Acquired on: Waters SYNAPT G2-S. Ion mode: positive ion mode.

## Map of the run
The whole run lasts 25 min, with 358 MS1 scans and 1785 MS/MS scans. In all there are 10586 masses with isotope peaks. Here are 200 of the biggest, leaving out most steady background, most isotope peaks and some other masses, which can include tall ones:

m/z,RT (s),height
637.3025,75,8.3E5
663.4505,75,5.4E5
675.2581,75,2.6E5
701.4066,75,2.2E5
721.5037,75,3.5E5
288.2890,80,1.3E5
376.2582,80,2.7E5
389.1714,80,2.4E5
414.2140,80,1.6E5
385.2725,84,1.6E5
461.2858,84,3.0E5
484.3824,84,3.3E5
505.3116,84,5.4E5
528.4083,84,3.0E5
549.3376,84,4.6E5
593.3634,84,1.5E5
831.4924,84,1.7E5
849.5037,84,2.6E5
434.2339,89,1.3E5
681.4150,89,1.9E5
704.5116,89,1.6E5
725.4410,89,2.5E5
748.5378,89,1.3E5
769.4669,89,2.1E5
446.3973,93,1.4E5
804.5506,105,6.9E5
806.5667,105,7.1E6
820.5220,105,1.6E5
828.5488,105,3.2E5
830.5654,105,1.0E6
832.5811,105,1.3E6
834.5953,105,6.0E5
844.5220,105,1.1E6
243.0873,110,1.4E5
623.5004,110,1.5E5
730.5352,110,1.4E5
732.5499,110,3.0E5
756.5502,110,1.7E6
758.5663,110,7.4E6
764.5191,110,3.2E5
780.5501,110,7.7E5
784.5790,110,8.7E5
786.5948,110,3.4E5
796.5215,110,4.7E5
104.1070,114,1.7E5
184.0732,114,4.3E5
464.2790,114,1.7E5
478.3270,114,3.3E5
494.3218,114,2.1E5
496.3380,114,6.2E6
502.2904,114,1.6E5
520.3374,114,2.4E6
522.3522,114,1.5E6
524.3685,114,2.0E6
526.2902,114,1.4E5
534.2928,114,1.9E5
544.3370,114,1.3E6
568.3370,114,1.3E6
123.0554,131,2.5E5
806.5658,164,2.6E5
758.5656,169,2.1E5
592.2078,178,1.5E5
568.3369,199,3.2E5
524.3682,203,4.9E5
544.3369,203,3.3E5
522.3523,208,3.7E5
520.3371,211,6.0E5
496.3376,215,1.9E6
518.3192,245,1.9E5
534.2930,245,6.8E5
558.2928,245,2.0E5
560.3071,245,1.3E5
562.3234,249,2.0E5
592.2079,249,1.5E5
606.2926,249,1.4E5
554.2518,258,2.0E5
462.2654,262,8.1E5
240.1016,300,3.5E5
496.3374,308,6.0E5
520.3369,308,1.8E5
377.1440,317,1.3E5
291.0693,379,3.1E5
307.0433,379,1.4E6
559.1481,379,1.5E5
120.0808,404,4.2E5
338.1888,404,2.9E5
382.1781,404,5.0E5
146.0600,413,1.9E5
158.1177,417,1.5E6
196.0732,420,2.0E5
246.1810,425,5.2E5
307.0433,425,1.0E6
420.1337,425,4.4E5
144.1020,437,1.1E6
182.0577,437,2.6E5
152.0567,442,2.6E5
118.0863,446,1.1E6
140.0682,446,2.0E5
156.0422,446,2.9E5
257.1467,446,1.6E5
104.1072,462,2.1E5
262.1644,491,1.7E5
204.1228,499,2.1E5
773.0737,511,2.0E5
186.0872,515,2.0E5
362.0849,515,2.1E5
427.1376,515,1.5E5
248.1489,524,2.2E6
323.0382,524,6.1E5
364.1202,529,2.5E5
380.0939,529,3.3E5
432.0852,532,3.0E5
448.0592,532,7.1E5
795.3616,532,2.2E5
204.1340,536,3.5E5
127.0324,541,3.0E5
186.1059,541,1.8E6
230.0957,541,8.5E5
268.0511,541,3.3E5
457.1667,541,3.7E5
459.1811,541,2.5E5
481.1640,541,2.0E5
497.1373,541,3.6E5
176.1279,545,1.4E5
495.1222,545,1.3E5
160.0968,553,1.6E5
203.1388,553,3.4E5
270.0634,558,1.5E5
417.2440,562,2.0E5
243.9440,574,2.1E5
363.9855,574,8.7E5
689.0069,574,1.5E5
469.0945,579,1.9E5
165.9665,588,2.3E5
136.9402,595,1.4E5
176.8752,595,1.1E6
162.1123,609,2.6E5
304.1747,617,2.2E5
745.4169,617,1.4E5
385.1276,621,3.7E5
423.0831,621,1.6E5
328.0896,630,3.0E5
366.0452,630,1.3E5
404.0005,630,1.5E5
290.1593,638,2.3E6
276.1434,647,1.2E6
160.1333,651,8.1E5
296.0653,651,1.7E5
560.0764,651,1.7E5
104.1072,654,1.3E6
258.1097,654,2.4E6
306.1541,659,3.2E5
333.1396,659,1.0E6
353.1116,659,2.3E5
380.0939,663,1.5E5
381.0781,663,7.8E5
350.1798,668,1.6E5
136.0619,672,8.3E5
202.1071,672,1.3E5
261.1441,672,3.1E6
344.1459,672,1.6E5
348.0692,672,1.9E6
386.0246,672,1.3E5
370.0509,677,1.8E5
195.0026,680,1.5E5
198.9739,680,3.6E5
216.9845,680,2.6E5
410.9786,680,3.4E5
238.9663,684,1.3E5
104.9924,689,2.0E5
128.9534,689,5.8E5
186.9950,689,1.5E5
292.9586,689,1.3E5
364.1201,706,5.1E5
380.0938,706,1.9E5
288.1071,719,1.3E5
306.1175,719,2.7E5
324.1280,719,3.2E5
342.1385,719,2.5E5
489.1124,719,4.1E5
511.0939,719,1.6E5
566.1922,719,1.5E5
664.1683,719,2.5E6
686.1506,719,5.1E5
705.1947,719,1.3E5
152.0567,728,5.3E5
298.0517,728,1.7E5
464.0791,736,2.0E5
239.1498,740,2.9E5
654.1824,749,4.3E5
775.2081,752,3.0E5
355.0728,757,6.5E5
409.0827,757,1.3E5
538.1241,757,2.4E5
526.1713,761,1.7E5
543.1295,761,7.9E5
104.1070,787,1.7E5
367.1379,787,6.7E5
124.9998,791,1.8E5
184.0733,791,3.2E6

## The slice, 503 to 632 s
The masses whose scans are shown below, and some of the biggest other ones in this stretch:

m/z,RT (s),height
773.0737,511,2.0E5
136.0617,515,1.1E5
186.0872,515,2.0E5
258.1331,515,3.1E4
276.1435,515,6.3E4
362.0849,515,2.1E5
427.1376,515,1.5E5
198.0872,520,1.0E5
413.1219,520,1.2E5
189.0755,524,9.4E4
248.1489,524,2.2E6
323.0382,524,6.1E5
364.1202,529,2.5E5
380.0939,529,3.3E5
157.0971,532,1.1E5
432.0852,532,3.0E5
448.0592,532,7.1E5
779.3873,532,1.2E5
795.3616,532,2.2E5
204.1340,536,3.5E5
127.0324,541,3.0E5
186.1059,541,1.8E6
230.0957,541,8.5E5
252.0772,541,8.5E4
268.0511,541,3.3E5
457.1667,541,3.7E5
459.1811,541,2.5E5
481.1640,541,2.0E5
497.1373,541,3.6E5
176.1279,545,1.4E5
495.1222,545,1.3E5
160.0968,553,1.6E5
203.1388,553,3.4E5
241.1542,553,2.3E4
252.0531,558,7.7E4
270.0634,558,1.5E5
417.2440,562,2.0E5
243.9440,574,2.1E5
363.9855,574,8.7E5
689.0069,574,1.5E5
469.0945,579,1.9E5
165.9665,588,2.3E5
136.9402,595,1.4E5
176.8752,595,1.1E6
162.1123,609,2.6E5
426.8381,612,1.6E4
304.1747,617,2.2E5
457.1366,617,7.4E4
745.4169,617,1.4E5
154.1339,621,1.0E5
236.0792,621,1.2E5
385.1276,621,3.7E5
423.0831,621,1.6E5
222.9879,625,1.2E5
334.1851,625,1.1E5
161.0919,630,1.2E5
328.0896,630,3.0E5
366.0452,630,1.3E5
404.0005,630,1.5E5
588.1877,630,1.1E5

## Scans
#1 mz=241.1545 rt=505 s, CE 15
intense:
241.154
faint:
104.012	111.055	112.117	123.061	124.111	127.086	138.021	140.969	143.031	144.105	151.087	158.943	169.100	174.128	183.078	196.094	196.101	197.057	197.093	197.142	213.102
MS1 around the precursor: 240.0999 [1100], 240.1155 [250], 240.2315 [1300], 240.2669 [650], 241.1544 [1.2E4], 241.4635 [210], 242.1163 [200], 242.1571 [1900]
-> By mass alone: 174.128 C12H16N+, 124.111 C8H14N+, 111.055 C5H7N2O+. Formula: undetermined. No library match.

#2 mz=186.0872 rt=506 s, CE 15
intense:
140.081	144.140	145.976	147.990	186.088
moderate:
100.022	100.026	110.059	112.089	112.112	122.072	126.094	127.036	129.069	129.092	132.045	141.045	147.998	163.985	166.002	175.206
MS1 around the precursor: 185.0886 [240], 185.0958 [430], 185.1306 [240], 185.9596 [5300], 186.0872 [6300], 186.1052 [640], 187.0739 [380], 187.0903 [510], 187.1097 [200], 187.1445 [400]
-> Formula: undetermined. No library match. The spectrum may be mixed.

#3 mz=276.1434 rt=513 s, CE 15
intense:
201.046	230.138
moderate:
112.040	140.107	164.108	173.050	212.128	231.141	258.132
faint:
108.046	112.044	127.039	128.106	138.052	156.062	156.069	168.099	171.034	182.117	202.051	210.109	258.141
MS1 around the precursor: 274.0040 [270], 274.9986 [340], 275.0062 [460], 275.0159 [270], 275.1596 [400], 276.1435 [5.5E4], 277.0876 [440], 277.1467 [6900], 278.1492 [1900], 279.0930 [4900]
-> Ion formula probably C12H22NO6+. This scan alone may not settle the call.
Peaks: m/z 112.040 C5H6NO2+ loss of C7H16O4; m/z 127.039 C6H7O3+ loss of C6H15NO3; m/z 128.106 C7H14NO+ loss of C5H8O5; m/z 140.107 C8H14NO+ loss of C4H8O5; m/z 164.108 C10H14NO+; m/z 182.117 C10H16NO2+ loss of C2H6O4; m/z 212.128 C11H18NO3+ loss of CH2O2 + H2O; m/z 230.138 C11H20NO4+ loss of CH2O2

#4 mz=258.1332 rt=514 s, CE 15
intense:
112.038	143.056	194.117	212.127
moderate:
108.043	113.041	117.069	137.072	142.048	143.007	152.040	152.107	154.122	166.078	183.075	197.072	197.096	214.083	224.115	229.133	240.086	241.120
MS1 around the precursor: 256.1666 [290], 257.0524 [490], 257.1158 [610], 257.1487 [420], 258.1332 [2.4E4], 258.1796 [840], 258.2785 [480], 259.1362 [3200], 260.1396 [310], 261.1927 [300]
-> Ion formula probably C12H20NO5+. Another ion of the same compound would help confirm this. Much of the strong signal is not assigned to this ion.

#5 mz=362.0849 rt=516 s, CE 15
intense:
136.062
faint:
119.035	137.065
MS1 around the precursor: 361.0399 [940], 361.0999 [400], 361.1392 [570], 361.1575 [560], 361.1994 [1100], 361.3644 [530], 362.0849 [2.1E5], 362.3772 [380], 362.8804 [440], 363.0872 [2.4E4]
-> Ion C11H17N5O7P+, likely [M+H]+ of C11H16N5O7P; structure open.
Ranked candidates for C11H16N5O7P [M+H]+: COP(=O)(O)OCC1OC(n2cnc3c(N)ncnc32)C(O)C1O: 7%; 2'-O-methyladenosine 5'-monophosphate, COC1C(O)C(COP(=O)(O)O)OC1n1cnc2c(N)ncnc21: 6%; Nc1ncnc2c1ncn2C1OC(C(O)CP(=O)(O)O)C(O)C1O: 3%; not listed: 84%
Peaks: m/z 119.035 C5H3N4+; m/z 136.062 C5H6N5+

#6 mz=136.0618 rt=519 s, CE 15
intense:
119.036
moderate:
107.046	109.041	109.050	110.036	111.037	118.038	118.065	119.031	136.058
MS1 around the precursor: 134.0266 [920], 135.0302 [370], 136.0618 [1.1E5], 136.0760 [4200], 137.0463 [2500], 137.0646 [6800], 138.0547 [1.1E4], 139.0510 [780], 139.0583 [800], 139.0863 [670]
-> Ion formula C5H6N5+; adduct and structure open. This scan alone may not settle the call.

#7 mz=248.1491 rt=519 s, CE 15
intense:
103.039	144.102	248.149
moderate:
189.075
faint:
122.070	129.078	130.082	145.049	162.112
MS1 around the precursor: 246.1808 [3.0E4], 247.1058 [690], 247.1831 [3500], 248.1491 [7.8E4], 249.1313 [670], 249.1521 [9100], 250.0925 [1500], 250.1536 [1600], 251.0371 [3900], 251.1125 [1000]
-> Ion C11H22NO5+, likely [M+H]+ of C11H21NO5; structure open.
Peaks: m/z 103.039 C4H7O3+ loss of C7H15NO2; m/z 144.102 C7H14NO2+ loss of C4H8O3; m/z 145.049 C6H9O4+ loss of C5H13NO; m/z 162.112 C7H16NO3+ loss of C4H6O2; m/z 189.075 C8H13O5+ loss of C3H9N; m/z 248.149 precursor

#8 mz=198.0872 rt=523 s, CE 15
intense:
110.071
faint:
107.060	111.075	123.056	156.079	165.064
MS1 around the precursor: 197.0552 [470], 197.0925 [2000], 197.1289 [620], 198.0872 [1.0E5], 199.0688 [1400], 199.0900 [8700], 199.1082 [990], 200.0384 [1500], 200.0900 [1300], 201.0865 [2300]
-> Likely N-Acetylhistidine, CC(=O)NC(Cc1cnc[nH]1)C(=O)O (C8H11N3O3, [M+H]+).
Ranked candidates for C8H11N3O3 [M+H]+: N-Acetylhistidine, CC(=O)NC(Cc1cnc[nH]1)C(=O)O: 85%; not listed: 15%
Peaks: m/z 107.060 C6H7N2+ loss of C2H5NO3; m/z 110.071 C5H8N3+ histidine immonium; m/z 123.056 C6H7N2O+ loss of C2H5NO2

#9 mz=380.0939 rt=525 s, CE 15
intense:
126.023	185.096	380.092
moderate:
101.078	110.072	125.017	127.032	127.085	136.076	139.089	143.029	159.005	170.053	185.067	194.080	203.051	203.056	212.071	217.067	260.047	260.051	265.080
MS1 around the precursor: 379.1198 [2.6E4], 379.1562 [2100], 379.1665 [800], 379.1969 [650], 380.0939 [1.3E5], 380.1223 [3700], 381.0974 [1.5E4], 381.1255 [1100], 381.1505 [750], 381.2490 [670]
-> By mass alone: 136.076 C8H10NO+. Formula: undetermined. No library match.

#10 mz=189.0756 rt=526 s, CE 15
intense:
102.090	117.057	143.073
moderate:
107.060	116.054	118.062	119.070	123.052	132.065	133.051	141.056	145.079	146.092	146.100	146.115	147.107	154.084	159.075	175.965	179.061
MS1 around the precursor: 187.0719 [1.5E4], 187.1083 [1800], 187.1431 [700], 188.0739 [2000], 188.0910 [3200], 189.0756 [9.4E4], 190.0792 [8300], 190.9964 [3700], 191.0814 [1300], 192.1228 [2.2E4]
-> Elutes with scan 7, whose fragments include this mass, so it may be a piece formed before the scan. Without that clue: By mass alone: 133.051 C6H5N4+, 132.065 C5H10NO3+, 119.070 C5H11O3+. Formula: undetermined. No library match.

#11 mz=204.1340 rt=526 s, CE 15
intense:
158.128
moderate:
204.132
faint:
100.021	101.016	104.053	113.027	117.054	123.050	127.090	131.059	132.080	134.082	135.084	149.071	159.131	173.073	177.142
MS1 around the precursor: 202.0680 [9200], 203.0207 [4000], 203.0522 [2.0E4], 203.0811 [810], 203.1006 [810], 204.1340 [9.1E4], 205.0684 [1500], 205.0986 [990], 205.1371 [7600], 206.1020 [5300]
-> Ion C8H18N3O3+, likely [M+H]+ of C8H17N3O3; structure open. This scan alone may not settle the call.
Ranked candidates for C8H17N3O3 [M+H]+: CN=C(NC)NCCCC(O)C(=O)O (in silico): 13%; not listed: 87%
Peaks: m/z 117.054 C5H9O3+ loss of C3H9N3; m/z 134.082 C5H12NO3+ loss of C3H6N2; m/z 158.128 C7H16N3O+ loss of CH2O2

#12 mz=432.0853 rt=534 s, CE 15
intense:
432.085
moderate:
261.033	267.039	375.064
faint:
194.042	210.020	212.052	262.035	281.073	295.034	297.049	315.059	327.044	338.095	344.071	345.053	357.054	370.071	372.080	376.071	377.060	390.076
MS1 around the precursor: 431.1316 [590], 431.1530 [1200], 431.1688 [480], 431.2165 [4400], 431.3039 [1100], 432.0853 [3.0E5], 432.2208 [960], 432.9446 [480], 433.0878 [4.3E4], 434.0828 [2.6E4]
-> Ion C14H23N3NaO7S2+, likely [M+Na]+ of C14H23N3O7S2; structure open.
Ranked candidates for C14H23N3O7S2 [M+Na]+: CCSSCC(NC(=O)CCC(NC(C)=O)C(=O)O)C(=O)NCC(=O)O (in silico): 20%; not listed: 80%
Peaks: m/z 210.020 C7H9NNaO3S+; m/z 327.044 C11H16N2NaO4S2+ loss of C3H7NO3; m/z 344.071 C11H19N3NaO4S2+ loss of C3H4O3; m/z 357.054 C12H18N2NaO5S2+ loss of C2H5NO2; m/z 372.080 C13H21N2NaO5S2+•; m/z 390.076 C12H21N3NaO6S2+ loss of C2H2O; m/z 432.085 precursor

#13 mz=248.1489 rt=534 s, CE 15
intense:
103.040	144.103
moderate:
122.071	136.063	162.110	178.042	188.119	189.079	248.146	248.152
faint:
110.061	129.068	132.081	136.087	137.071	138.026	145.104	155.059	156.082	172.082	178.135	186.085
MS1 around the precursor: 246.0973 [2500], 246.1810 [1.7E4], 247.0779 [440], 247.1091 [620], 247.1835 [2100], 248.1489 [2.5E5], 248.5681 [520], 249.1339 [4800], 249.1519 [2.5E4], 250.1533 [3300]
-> Ion formula probably C11H22NO5+. This scan alone may not settle the call.

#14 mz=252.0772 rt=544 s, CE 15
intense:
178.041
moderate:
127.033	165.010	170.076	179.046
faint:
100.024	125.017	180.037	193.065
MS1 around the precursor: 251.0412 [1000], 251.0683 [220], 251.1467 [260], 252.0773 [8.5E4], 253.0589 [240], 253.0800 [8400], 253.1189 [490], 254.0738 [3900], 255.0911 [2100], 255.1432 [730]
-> Tentatively Ergothioneine, C[N+](C)(C)C(Cc1cnc([S-])[nH]1)C(=O)O (C9H15N3O2S, [M+Na]+). Another ion of the same compound would help confirm this.
Peaks: m/z 125.017 C5H5N2S+ loss of C4H10NNaO2; m/z 127.033 C5H7N2S+ loss of C4H8NNaO2; m/z 165.010 C5H6N2NaOS+ loss of C4H9NO; m/z 178.041 C6H9N3NaS+ loss of C3H6O2

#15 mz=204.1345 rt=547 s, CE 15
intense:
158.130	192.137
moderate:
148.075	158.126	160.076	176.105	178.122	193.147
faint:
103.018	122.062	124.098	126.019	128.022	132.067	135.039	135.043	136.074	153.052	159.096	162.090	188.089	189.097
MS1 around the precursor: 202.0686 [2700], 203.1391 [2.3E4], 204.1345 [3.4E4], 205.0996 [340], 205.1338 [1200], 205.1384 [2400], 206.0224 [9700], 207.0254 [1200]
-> Precursor loses C2H4 to 176.105, CH2O2 to 158.130. Formula: undetermined. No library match.

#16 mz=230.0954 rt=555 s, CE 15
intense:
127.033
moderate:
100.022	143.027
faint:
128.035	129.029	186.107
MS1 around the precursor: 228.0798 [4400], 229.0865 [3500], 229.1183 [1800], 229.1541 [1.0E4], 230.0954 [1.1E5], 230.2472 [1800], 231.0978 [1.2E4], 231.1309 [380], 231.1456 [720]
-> Elutes with scan 14, and the two masses fit one molecule, C9H15N3O2S, as [M+Na]+ there and [M+H]+ here. That would make the ion C9H16N3O2S+.
Peaks: m/z 100.022 C4H6NS+ loss of C5H10N2O2; m/z 127.033 C5H7N2S+ loss of C4H9NO2; m/z 143.027 C5H7N2OS+ loss of C4H9NO

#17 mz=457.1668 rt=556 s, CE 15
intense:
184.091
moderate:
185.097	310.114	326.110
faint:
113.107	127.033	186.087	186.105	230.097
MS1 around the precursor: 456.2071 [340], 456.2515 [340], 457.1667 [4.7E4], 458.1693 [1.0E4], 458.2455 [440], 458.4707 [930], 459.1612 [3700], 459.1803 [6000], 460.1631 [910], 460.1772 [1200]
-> By mass alone: 113.107 C6H13N2+. Tentative formulas, best first: C18H29N6O4S2+ 0.14. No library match.

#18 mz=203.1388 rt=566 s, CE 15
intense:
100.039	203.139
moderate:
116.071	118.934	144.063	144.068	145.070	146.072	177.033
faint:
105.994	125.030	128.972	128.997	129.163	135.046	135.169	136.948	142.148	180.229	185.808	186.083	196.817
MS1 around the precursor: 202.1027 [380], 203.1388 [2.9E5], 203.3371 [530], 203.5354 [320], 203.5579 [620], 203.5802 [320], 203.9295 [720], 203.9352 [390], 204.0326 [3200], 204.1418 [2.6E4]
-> By mass alone: 116.071 C5H10NO2+, 100.039 C4H6NO2+. Formula: undetermined. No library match.

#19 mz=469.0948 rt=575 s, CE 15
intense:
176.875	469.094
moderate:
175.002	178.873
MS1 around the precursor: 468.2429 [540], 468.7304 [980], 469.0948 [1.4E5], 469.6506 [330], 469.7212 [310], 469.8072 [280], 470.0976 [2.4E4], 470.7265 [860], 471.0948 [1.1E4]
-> Reads as inorganic or metal-containing ion.

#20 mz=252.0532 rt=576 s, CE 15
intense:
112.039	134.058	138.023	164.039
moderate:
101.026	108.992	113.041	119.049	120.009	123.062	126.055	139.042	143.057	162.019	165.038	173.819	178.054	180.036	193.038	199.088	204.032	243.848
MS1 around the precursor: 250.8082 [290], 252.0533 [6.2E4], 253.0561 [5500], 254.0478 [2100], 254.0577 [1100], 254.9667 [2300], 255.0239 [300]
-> Precursor loses C2H2O3 to 178.054. By mass alone: 126.055 C6H8NO2+, 112.039 C5H6NO2+. Formula: undetermined. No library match.

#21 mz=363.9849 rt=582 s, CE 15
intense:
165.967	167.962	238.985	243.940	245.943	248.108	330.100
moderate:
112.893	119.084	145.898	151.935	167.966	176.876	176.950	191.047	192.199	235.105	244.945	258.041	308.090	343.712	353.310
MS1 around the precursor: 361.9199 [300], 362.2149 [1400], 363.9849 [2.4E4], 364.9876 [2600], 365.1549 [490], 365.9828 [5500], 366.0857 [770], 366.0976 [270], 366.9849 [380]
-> Reads as inorganic or metal-containing ion. This scan alone may not settle the call.

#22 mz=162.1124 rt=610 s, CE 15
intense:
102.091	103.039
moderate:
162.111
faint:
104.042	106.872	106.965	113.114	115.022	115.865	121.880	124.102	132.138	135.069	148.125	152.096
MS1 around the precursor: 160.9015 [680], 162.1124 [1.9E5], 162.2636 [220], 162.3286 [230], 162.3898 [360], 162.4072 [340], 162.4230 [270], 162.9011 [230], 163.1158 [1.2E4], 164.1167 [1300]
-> Ion C7H16NO3+, likely [M]+ of C7H16NO3; structure open. This scan alone may not settle the call.
Ranked candidates for C7H16NO3 [M]+: CC(=O)OC(O)C[N+](C)(C)C (in silico): 12%; Carnitine, C[N+](C)(C)CC(O)CC(=O)O: 10%; (2-hydroxy-3-methoxy-3-oxopropyl)-trimethylazanium, COC(=O)C(O)C[N+](C)(C)C: 6%; not listed: 72%
Peaks: m/z 102.091 C5H12NO+ loss of C2H4O2; m/z 103.039 C4H7O3+ loss of C3H9N; m/z 162.111 precursor

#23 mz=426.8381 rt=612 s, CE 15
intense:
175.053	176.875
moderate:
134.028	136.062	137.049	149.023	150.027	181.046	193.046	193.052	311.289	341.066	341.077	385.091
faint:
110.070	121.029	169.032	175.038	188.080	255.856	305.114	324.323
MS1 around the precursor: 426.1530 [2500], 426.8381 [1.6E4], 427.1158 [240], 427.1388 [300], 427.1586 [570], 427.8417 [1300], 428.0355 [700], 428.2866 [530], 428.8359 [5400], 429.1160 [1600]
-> Formula: undetermined. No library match.

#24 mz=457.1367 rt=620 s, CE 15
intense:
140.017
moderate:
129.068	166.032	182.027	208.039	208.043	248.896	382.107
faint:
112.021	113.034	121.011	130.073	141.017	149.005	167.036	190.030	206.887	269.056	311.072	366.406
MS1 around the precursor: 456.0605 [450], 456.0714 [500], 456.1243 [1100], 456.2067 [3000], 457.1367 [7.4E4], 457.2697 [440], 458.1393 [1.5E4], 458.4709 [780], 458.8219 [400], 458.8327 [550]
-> Tentatively acetaminophen glutathione conjugate, CC(=O)Nc1ccc(O)c(SCC(NC(=O)CCC(N)C(=O)O)C(=O)NCC(=O)O)c1 or a related isomer (C18H24N4O8S, [M+H]+). Likely class: Carboxylic acids and derivatives.
Ranked candidates for C18H24N4O8S [M+H]+: acetaminophen glutathione conjugate, CC(=O)Nc1ccc(O)c(SCC(NC(=O)CCC(N)C(=O)O)C(=O)NCC(=O)O)c1: 50%; not listed: 50%
Peaks: m/z 112.021 C5H6NS+; m/z 140.017 C6H6NOS+; m/z 149.005 C8H5OS+; m/z 166.032 C8H8NOS+; m/z 182.027 C8H8NO2S+; m/z 208.043 C10H10NO2S+; m/z 382.107 C16H20N3O6S+ loss of C2H5NO2

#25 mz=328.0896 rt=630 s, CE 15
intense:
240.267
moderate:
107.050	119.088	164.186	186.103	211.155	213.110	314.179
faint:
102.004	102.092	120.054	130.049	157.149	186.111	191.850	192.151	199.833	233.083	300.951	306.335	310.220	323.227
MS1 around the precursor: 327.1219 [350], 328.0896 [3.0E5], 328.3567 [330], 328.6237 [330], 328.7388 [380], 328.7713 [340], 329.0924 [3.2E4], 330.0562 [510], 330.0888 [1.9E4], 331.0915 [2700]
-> By mass alone: 107.050 C7H7O+, 102.092 C5H12NO+. Formula: undetermined. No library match.

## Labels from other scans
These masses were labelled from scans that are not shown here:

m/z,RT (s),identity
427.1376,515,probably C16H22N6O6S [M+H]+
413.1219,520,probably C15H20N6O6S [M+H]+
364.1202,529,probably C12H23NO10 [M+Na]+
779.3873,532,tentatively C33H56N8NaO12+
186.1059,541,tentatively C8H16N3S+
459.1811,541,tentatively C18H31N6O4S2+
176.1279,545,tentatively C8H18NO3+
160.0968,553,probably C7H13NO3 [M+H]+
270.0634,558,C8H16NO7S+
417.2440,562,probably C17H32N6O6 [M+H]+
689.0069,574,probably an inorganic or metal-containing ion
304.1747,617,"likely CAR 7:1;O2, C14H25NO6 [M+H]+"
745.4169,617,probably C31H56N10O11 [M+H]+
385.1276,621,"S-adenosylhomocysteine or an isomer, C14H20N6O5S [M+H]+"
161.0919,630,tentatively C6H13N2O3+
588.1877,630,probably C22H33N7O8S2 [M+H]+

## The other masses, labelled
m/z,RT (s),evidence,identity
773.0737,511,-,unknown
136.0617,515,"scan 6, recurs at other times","probably C5H6N5+ (perhaps background, or a peak's tail)"
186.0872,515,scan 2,unknown
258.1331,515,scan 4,tentatively C12H20NO5+ (the spectrum may be mixed)
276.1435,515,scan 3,tentatively C12H22NO6+
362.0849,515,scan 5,probably C11H16N5O7P [M+H]+
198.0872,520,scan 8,"likely N-Acetylhistidine, C8H11N3O3 [M+H]+"
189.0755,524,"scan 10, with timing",probably an in-source fragment of the molecule that gives 248.1489 (C11H21NO5)
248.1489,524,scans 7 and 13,probably C11H21NO5 [M+H]+
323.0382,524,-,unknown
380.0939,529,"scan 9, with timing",probably [M+K]+ of the molecule that gives 364.1202 (C12H23NO10)
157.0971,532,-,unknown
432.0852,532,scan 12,probably C14H23N3O7S2 [M+Na]+
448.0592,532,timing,probably [M+K]+ of the molecule that gives 432.0852 (C14H23N3O7S2)
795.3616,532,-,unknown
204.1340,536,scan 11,probably C8H17N3O3 [M+H]+
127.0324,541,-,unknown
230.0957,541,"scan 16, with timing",probably [M+H]+ of the molecule that gives 252.0772 (tentatively Ergothioneine)
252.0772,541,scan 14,"tentatively Ergothioneine, C9H15N3O2S [M+Na]+"
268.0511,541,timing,probably [M+K]+ of the molecule that gives 252.0772 (tentatively Ergothioneine)
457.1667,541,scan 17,unknown
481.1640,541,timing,probably [2M+Na]+ of the molecule that gives 252.0772 (tentatively Ergothioneine)
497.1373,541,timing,probably [M+K]+ of the molecule that gives 459.1811 (tentatively C18H30N6O4S2)
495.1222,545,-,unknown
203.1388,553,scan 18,unknown
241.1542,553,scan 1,unknown
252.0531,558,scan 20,unknown
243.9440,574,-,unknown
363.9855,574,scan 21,probably an inorganic or metal-containing ion
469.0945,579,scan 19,probably an inorganic or metal-containing ion
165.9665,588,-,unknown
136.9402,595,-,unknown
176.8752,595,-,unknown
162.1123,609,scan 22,probably C7H16NO3 [M]+
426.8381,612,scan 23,unknown
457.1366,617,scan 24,"tentatively acetaminophen glutathione conjugate or an isomer, C18H24N4O8S [M+H]+"
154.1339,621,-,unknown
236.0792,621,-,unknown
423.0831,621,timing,probably [M+K]+ of the molecule that gives 385.1276 (S-adenosylhomocysteine or an isomer)
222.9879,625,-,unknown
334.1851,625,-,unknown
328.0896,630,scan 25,unknown
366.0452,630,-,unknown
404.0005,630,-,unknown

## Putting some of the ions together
- At 524 s, 2 masses probably come from one molecule, C11H21NO5: 248.1489 [M+H]+ and 189.0755 fragment.
- At 529 s, 2 masses probably come from one molecule, C12H23NO10: 364.1202 [M+Na]+ and 380.0939 [M+K]+.
- At 532 s, 2 masses probably come from one molecule, C14H23N3O7S2: 432.0852 [M+Na]+ and 448.0592 [M+K]+.
- At 541 s, 4 masses probably come from one molecule, tentatively Ergothioneine (C9H15N3O2S): 252.0772 [M+Na]+, 230.0957 [M+H]+, 268.0511 [M+K]+ and 481.1640 [2M+Na]+.
- At 541 s, 2 masses probably come from one molecule, C18H30N6O4S2: 459.1811 [M+H]+ and 497.1373 [M+K]+.
- At 621 s, 2 masses probably come from one molecule, S-adenosylhomocysteine or an isomer (C14H20N6O5S): 385.1276 [M+H]+ and 423.0831 [M+K]+.